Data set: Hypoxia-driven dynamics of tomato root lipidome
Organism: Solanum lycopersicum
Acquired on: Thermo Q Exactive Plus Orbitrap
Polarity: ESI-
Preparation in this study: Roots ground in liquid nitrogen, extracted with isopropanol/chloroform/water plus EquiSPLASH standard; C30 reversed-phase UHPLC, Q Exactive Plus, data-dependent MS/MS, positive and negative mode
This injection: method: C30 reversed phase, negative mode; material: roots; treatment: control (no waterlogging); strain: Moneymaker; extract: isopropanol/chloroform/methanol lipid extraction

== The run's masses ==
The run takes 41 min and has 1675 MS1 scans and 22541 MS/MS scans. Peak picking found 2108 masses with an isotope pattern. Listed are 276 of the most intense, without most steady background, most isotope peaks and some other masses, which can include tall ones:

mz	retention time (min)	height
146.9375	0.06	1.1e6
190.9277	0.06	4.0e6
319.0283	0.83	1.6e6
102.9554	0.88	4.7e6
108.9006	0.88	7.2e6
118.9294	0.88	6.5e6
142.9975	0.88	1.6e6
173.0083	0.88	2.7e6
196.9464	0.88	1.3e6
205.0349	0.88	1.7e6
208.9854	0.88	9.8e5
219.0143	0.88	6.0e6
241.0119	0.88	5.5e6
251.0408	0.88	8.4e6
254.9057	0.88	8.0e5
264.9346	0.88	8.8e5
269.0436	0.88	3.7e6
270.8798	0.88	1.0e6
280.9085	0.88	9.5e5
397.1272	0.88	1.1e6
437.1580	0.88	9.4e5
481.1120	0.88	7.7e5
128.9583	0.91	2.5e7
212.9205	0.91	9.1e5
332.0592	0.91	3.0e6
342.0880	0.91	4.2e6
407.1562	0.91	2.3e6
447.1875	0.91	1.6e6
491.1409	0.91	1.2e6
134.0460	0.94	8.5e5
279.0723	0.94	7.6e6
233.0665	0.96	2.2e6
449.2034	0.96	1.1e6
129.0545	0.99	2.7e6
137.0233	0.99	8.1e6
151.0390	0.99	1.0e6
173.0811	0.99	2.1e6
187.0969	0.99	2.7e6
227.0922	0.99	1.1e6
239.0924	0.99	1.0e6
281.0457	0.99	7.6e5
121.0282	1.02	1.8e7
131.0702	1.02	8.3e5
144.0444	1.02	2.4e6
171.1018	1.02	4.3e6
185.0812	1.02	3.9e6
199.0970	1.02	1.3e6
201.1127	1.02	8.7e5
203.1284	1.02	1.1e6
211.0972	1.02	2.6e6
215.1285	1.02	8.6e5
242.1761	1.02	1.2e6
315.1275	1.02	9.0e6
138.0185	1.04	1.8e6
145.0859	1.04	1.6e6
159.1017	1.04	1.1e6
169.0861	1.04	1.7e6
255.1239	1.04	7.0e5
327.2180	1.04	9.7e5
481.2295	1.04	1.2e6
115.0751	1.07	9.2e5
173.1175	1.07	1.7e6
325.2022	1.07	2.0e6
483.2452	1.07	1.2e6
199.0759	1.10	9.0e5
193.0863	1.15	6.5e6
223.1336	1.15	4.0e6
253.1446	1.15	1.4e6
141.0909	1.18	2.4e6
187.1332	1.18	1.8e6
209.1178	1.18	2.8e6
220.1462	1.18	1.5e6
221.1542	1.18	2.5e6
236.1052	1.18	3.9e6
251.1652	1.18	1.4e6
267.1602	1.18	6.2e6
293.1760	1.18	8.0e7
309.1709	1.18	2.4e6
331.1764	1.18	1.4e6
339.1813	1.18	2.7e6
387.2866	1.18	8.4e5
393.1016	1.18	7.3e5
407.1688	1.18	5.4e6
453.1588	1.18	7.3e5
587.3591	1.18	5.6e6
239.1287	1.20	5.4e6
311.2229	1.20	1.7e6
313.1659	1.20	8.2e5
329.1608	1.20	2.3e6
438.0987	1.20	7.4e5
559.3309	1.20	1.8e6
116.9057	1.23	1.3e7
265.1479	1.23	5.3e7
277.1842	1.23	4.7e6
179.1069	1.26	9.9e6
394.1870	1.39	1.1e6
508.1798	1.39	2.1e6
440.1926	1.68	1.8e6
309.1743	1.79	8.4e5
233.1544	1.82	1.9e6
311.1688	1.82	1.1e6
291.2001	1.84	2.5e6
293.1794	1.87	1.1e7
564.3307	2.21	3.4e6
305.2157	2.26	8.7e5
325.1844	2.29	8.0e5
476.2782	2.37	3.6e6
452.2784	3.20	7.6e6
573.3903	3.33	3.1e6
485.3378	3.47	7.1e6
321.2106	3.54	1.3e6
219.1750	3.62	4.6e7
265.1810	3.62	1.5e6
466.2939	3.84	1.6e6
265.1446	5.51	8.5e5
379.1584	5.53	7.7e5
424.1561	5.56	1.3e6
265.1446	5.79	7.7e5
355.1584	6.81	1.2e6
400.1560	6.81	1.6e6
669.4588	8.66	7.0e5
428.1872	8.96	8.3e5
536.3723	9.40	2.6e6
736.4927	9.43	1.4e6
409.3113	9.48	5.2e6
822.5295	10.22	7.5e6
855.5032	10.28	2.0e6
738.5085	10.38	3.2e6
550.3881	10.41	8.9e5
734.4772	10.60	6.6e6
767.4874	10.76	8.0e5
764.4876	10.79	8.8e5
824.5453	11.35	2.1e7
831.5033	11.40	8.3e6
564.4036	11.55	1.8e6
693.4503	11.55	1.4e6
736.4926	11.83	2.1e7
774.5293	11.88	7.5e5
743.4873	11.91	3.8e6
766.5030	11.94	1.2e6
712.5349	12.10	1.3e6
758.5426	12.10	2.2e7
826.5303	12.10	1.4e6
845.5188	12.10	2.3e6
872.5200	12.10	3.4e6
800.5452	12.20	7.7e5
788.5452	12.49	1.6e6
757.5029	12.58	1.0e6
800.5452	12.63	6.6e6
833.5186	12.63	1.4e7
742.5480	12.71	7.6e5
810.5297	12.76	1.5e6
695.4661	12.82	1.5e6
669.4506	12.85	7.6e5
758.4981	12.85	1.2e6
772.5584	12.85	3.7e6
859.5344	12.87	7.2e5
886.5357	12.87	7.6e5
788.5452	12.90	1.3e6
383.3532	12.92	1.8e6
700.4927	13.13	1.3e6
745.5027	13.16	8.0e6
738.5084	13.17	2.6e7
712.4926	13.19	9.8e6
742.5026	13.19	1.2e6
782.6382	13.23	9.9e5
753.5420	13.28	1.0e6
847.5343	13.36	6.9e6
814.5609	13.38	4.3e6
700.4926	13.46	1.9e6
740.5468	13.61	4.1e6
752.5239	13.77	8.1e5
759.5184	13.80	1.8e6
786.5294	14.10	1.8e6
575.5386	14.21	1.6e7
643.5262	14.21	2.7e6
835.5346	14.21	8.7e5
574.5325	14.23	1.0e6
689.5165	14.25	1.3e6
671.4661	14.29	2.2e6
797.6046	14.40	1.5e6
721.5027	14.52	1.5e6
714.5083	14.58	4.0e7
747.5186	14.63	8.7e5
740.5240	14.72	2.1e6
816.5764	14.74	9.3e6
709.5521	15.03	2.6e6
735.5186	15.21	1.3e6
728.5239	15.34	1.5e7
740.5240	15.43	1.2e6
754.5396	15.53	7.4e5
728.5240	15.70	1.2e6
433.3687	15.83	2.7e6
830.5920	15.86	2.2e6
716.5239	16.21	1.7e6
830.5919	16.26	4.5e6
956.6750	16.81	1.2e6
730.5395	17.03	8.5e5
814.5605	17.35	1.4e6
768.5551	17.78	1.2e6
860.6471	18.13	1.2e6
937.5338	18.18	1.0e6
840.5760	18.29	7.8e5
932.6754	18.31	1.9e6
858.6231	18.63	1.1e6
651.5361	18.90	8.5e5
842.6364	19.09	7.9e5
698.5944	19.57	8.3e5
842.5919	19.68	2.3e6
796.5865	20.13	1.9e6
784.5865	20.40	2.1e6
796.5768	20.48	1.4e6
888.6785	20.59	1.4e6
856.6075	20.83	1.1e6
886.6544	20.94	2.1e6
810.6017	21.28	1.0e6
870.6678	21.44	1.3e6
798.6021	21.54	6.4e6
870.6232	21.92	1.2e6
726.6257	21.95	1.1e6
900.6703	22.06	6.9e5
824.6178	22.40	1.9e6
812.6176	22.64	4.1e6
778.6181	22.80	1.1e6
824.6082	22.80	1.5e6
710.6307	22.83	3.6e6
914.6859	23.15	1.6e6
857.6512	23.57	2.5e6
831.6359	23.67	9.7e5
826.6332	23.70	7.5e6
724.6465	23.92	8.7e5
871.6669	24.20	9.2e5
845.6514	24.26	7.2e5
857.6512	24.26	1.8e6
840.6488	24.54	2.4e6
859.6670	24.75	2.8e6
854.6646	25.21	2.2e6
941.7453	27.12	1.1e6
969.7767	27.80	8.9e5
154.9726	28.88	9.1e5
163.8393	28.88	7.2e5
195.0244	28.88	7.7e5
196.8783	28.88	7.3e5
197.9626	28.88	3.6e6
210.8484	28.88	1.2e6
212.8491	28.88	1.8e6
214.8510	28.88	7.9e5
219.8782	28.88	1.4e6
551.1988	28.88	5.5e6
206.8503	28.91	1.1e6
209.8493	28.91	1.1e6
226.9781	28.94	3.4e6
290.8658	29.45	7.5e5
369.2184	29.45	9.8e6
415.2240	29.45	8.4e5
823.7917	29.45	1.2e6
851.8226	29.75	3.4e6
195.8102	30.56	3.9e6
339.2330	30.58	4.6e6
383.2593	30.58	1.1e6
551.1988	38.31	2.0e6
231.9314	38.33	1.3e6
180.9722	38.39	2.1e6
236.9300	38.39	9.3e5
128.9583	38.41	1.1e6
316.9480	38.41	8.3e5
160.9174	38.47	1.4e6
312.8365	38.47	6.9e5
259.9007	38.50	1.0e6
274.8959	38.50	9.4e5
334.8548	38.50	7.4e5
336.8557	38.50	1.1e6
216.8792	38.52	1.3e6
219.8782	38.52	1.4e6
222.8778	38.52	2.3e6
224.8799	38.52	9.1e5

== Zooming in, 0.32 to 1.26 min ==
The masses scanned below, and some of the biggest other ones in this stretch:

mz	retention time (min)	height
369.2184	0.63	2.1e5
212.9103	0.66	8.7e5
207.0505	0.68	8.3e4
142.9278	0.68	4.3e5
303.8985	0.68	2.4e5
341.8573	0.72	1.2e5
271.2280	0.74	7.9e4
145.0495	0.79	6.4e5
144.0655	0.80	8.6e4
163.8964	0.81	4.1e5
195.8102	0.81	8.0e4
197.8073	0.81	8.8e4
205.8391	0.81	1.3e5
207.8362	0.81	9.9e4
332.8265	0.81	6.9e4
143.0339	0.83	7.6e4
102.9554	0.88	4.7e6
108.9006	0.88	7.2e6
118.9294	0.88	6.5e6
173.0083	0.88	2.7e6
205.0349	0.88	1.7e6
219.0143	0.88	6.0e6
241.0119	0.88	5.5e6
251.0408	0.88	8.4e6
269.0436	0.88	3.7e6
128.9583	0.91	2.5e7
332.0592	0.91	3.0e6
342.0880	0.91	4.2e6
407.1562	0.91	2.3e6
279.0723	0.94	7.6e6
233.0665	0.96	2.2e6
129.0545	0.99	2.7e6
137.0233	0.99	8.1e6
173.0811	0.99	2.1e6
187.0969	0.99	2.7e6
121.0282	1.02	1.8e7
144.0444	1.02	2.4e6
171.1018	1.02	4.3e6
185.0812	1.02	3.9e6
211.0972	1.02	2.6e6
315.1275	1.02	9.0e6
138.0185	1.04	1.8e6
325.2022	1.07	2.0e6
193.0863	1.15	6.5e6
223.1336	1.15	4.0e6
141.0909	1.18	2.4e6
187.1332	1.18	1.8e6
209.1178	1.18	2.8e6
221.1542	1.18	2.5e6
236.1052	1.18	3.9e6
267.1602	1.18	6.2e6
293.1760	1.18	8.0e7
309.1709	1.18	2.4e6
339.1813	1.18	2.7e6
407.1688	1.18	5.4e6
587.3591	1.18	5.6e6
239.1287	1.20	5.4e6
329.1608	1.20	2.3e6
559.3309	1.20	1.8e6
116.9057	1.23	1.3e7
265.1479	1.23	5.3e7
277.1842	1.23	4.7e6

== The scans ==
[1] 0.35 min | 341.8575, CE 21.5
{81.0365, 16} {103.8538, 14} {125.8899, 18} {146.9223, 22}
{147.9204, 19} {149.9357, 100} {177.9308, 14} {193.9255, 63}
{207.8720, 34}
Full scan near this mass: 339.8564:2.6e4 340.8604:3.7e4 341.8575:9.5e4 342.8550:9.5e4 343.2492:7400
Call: Likely inorganic or metal-containing ion. Confidence 0.80.

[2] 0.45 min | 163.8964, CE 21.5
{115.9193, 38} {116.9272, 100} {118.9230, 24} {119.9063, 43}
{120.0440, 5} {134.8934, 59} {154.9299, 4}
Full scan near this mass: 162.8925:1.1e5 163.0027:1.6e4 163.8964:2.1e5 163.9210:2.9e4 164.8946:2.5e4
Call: Likely inorganic or metal-containing ion. Confidence 0.80.

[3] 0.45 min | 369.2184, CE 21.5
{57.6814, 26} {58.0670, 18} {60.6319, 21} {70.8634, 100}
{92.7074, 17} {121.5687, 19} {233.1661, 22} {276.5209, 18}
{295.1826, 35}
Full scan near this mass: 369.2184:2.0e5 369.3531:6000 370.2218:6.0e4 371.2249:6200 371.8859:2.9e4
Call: Ion formula probably C22H29N2O3-. This scan alone may not settle the call. Some main peaks are unassigned, so the spectrum may be mixed.

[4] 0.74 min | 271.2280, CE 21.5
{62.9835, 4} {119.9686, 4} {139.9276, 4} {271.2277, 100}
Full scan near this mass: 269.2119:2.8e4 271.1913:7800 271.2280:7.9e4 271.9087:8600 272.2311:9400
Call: Ion formula probably C16H31O3-.

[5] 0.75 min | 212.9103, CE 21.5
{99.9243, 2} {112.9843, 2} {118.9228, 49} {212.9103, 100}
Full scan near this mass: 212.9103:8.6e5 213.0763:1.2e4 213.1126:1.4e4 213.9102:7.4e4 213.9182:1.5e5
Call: Likely inorganic or metal-containing ion. Confidence 0.80.

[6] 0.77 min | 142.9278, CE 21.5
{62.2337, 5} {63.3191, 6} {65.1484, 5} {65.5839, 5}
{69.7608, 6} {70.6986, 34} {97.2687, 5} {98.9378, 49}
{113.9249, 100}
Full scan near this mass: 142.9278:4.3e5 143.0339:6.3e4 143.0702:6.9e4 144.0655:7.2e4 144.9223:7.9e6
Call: Likely inorganic or metal-containing ion. This scan alone may not settle the call. Confidence 0.78.

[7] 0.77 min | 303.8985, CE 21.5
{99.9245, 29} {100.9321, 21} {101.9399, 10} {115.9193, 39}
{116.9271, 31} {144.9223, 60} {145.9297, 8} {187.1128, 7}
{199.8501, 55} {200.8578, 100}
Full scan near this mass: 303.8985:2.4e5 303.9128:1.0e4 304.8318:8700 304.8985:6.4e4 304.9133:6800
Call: Likely inorganic or metal-containing ion. Confidence 0.80.

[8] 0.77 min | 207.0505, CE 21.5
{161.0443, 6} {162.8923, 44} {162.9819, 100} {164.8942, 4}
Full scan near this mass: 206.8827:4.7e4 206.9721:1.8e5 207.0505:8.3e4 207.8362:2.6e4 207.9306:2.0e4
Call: Likely inorganic or metal-containing ion. Confidence 0.80. The spectrum may be mixed.

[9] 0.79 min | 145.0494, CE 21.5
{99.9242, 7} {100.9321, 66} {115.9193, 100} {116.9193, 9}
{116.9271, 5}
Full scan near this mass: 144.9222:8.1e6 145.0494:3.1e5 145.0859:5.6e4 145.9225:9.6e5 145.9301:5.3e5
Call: Likely inorganic or metal-containing ion. Confidence 0.80. The spectrum may be mixed.

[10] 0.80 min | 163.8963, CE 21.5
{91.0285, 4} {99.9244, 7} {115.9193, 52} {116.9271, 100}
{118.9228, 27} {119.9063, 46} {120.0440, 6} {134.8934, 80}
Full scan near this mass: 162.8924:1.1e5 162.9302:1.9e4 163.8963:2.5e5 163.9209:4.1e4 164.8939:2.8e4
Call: Likely inorganic or metal-containing ion. Confidence 0.80.

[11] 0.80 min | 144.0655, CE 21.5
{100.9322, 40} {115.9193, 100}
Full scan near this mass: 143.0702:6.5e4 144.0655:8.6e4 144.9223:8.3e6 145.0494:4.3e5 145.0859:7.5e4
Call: Likely inorganic or metal-containing ion. Confidence 0.80.

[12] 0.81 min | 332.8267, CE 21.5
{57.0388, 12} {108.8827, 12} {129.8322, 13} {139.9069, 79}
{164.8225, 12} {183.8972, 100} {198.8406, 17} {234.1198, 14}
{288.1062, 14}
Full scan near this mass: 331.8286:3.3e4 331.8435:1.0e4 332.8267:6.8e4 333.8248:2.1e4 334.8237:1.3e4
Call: Likely inorganic or metal-containing ion. Confidence 0.65.

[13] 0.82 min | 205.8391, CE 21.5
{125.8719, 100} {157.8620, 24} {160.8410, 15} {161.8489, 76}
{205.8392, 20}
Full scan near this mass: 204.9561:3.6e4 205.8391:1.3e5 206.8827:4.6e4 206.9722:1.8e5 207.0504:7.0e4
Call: Likely inorganic or metal-containing ion. Confidence 0.80.

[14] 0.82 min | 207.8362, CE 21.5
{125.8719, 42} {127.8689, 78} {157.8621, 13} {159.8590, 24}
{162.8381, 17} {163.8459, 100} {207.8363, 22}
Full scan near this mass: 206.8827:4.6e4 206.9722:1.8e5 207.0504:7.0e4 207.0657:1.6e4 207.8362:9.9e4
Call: Likely inorganic or metal-containing ion. Confidence 0.80.

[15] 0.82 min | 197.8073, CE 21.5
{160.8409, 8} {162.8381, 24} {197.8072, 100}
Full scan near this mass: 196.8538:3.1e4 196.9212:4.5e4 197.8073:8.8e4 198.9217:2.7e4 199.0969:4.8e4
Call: Likely inorganic or metal-containing ion. This scan alone may not settle the call. Confidence 0.78.

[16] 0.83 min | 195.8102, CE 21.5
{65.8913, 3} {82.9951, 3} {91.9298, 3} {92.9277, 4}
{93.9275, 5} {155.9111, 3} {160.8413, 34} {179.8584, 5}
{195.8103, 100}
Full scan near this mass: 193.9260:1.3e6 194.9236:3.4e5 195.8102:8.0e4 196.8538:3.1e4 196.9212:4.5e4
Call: Likely inorganic or metal-containing ion. Confidence 0.80.

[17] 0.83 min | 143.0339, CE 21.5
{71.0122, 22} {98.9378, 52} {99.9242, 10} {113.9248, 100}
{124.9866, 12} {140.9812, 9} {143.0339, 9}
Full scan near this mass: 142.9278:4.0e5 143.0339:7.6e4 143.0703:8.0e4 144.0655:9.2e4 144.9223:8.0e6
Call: Likely inorganic or metal-containing ion. Confidence 0.80. The spectrum may be mixed.

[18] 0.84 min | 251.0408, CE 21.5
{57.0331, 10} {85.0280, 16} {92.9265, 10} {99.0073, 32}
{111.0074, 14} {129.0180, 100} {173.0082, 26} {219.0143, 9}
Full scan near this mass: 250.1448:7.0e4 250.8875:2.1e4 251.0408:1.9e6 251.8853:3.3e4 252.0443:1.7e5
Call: The ion is C8H11O9-.

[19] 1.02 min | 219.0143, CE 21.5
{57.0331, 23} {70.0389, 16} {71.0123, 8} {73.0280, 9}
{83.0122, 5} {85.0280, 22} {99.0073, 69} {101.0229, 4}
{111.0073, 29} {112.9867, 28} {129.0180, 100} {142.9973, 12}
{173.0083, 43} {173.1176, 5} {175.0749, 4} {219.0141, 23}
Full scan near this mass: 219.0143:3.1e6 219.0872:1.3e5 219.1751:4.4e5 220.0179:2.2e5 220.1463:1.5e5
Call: Ion formula probably C7H7O8-.

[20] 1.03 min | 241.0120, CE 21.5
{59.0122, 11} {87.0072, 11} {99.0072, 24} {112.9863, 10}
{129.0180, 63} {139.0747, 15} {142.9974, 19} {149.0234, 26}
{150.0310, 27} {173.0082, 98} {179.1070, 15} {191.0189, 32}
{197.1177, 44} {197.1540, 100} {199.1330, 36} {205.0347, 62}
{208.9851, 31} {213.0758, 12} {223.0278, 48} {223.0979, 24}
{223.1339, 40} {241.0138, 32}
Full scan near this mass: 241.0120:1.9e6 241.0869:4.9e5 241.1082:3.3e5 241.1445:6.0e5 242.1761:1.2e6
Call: Comes out with scan 18, and together they fit one molecule, C7H10O7, as [M+HCOO]- there and [M+Cl]- here. So this ion is probably C7H10ClO7-.

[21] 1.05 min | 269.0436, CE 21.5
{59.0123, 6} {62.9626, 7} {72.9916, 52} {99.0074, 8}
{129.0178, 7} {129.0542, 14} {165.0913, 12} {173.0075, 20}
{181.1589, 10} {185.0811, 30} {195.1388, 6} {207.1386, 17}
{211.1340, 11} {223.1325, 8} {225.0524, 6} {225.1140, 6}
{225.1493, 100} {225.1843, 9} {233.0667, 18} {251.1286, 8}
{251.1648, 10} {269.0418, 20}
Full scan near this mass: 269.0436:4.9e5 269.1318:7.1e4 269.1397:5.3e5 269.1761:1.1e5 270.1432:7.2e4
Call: Ion formula probably C9H14ClO7-. The spectrum may be mixed.

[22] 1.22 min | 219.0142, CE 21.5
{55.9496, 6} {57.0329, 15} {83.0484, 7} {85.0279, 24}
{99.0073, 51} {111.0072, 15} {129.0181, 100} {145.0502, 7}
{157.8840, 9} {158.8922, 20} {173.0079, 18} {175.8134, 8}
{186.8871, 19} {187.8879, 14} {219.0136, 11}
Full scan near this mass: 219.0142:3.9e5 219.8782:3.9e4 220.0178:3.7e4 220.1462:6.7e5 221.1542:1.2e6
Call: Ion formula probably C7H7O8-.

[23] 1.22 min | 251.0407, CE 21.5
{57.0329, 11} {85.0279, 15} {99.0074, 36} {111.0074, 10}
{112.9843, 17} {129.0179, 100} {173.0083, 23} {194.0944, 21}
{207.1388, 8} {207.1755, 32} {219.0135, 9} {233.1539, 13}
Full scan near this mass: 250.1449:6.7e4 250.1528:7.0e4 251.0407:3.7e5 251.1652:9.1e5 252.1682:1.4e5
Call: The ion is C8H11O9-. The spectrum may be mixed.

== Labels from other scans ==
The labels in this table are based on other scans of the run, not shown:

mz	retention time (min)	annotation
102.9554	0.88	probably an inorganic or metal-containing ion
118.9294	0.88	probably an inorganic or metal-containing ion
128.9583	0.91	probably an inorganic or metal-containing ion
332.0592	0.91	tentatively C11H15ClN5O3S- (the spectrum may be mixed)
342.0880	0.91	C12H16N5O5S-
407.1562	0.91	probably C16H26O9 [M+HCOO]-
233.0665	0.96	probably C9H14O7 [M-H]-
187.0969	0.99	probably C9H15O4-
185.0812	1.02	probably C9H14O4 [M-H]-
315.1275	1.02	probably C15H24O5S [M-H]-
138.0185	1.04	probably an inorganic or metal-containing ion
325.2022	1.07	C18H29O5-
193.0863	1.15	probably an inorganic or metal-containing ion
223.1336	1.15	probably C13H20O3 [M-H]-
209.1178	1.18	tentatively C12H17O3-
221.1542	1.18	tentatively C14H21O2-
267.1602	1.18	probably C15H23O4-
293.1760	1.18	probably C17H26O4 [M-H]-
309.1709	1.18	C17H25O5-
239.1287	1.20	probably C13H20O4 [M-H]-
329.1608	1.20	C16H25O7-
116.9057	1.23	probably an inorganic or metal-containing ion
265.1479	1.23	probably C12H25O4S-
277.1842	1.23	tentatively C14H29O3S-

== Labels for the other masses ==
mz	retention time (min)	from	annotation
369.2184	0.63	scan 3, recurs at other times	tentatively C22H29N2O3- (the spectrum may be mixed) (perhaps background, or a peak's tail)
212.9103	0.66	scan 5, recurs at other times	probably an inorganic or metal-containing ion (perhaps background, or a peak's tail)
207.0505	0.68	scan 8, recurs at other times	probably an inorganic or metal-containing ion (perhaps background, or a peak's tail)
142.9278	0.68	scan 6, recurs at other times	probably an inorganic or metal-containing ion (perhaps background, or a peak's tail)
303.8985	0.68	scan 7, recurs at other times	probably an inorganic or metal-containing ion (perhaps background, or a peak's tail)
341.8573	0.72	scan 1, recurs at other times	probably an inorganic or metal-containing ion (perhaps background, or a peak's tail)
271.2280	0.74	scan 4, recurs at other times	tentatively C16H31O3- (perhaps background, or a peak's tail)
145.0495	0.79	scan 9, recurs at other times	probably an inorganic or metal-containing ion (perhaps background, or a peak's tail)
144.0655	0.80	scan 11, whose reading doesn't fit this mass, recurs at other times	unlabelled (perhaps background, or a peak's tail)
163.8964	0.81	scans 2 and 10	probably an inorganic or metal-containing ion
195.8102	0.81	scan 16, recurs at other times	probably an inorganic or metal-containing ion (perhaps background, or a peak's tail)
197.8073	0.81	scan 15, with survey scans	probably an isotope peak of 195.8102
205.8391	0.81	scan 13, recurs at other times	probably an inorganic or metal-containing ion (perhaps background, or a peak's tail)
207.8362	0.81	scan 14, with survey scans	probably an isotope peak of 205.8391
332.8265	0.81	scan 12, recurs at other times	probably an inorganic or metal-containing ion (perhaps background, or a peak's tail)
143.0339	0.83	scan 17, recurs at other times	probably an inorganic or metal-containing ion (perhaps background, or a peak's tail)
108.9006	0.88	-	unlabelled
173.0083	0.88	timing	probably an in-source fragment of the molecule that gives 251.0408 (C7H10O7)
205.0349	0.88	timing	probably [M-H]- of the molecule that gives 251.0408 (C7H10O7)
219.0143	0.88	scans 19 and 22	tentatively C7H7O8-
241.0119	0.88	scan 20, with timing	probably [M+Cl]- of the molecule that gives 251.0408 (C7H10O7)
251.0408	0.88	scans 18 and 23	probably C8H11O9-, which with 205.0349, 241.0119 and 173.0083 fits [M+HCOO]- of C7H10O7
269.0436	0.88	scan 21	tentatively C9H14ClO7- (the spectrum may be mixed)
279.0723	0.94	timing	probably [M+HCOO]- of the molecule that gives 233.0665 (C9H14O7)
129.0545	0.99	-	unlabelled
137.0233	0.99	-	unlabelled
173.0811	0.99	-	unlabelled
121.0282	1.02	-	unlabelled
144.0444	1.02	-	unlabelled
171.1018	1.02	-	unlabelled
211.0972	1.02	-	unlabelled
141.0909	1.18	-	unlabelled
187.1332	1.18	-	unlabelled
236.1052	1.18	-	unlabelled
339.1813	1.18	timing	probably [M+HCOO]- of the molecule that gives 293.1760 (C17H26O4)
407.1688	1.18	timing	probably [M+CF3COO]- of the molecule that gives 293.1760 (C17H26O4)
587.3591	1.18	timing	probably [2M-H]- of the molecule that gives 293.1760 (C17H26O4)
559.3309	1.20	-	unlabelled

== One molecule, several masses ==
- At 0.88 min, 4 masses probably come from one molecule, C7H10O7: 251.0408 [M+HCOO]-, 205.0349 [M-H]-, 241.0119 [M+Cl]- and 173.0083 fragment.
- At 0.96 min, 2 masses probably come from one molecule, C9H14O7: 233.0665 [M-H]- and 279.0723 [M+HCOO]-.
- At 1.18 min, 4 masses probably come from one molecule, C17H26O4: 293.1760 [M-H]-, 339.1813 [M+HCOO]-, 407.1688 [M+CF3COO]- and 587.3591 [2M-H]-.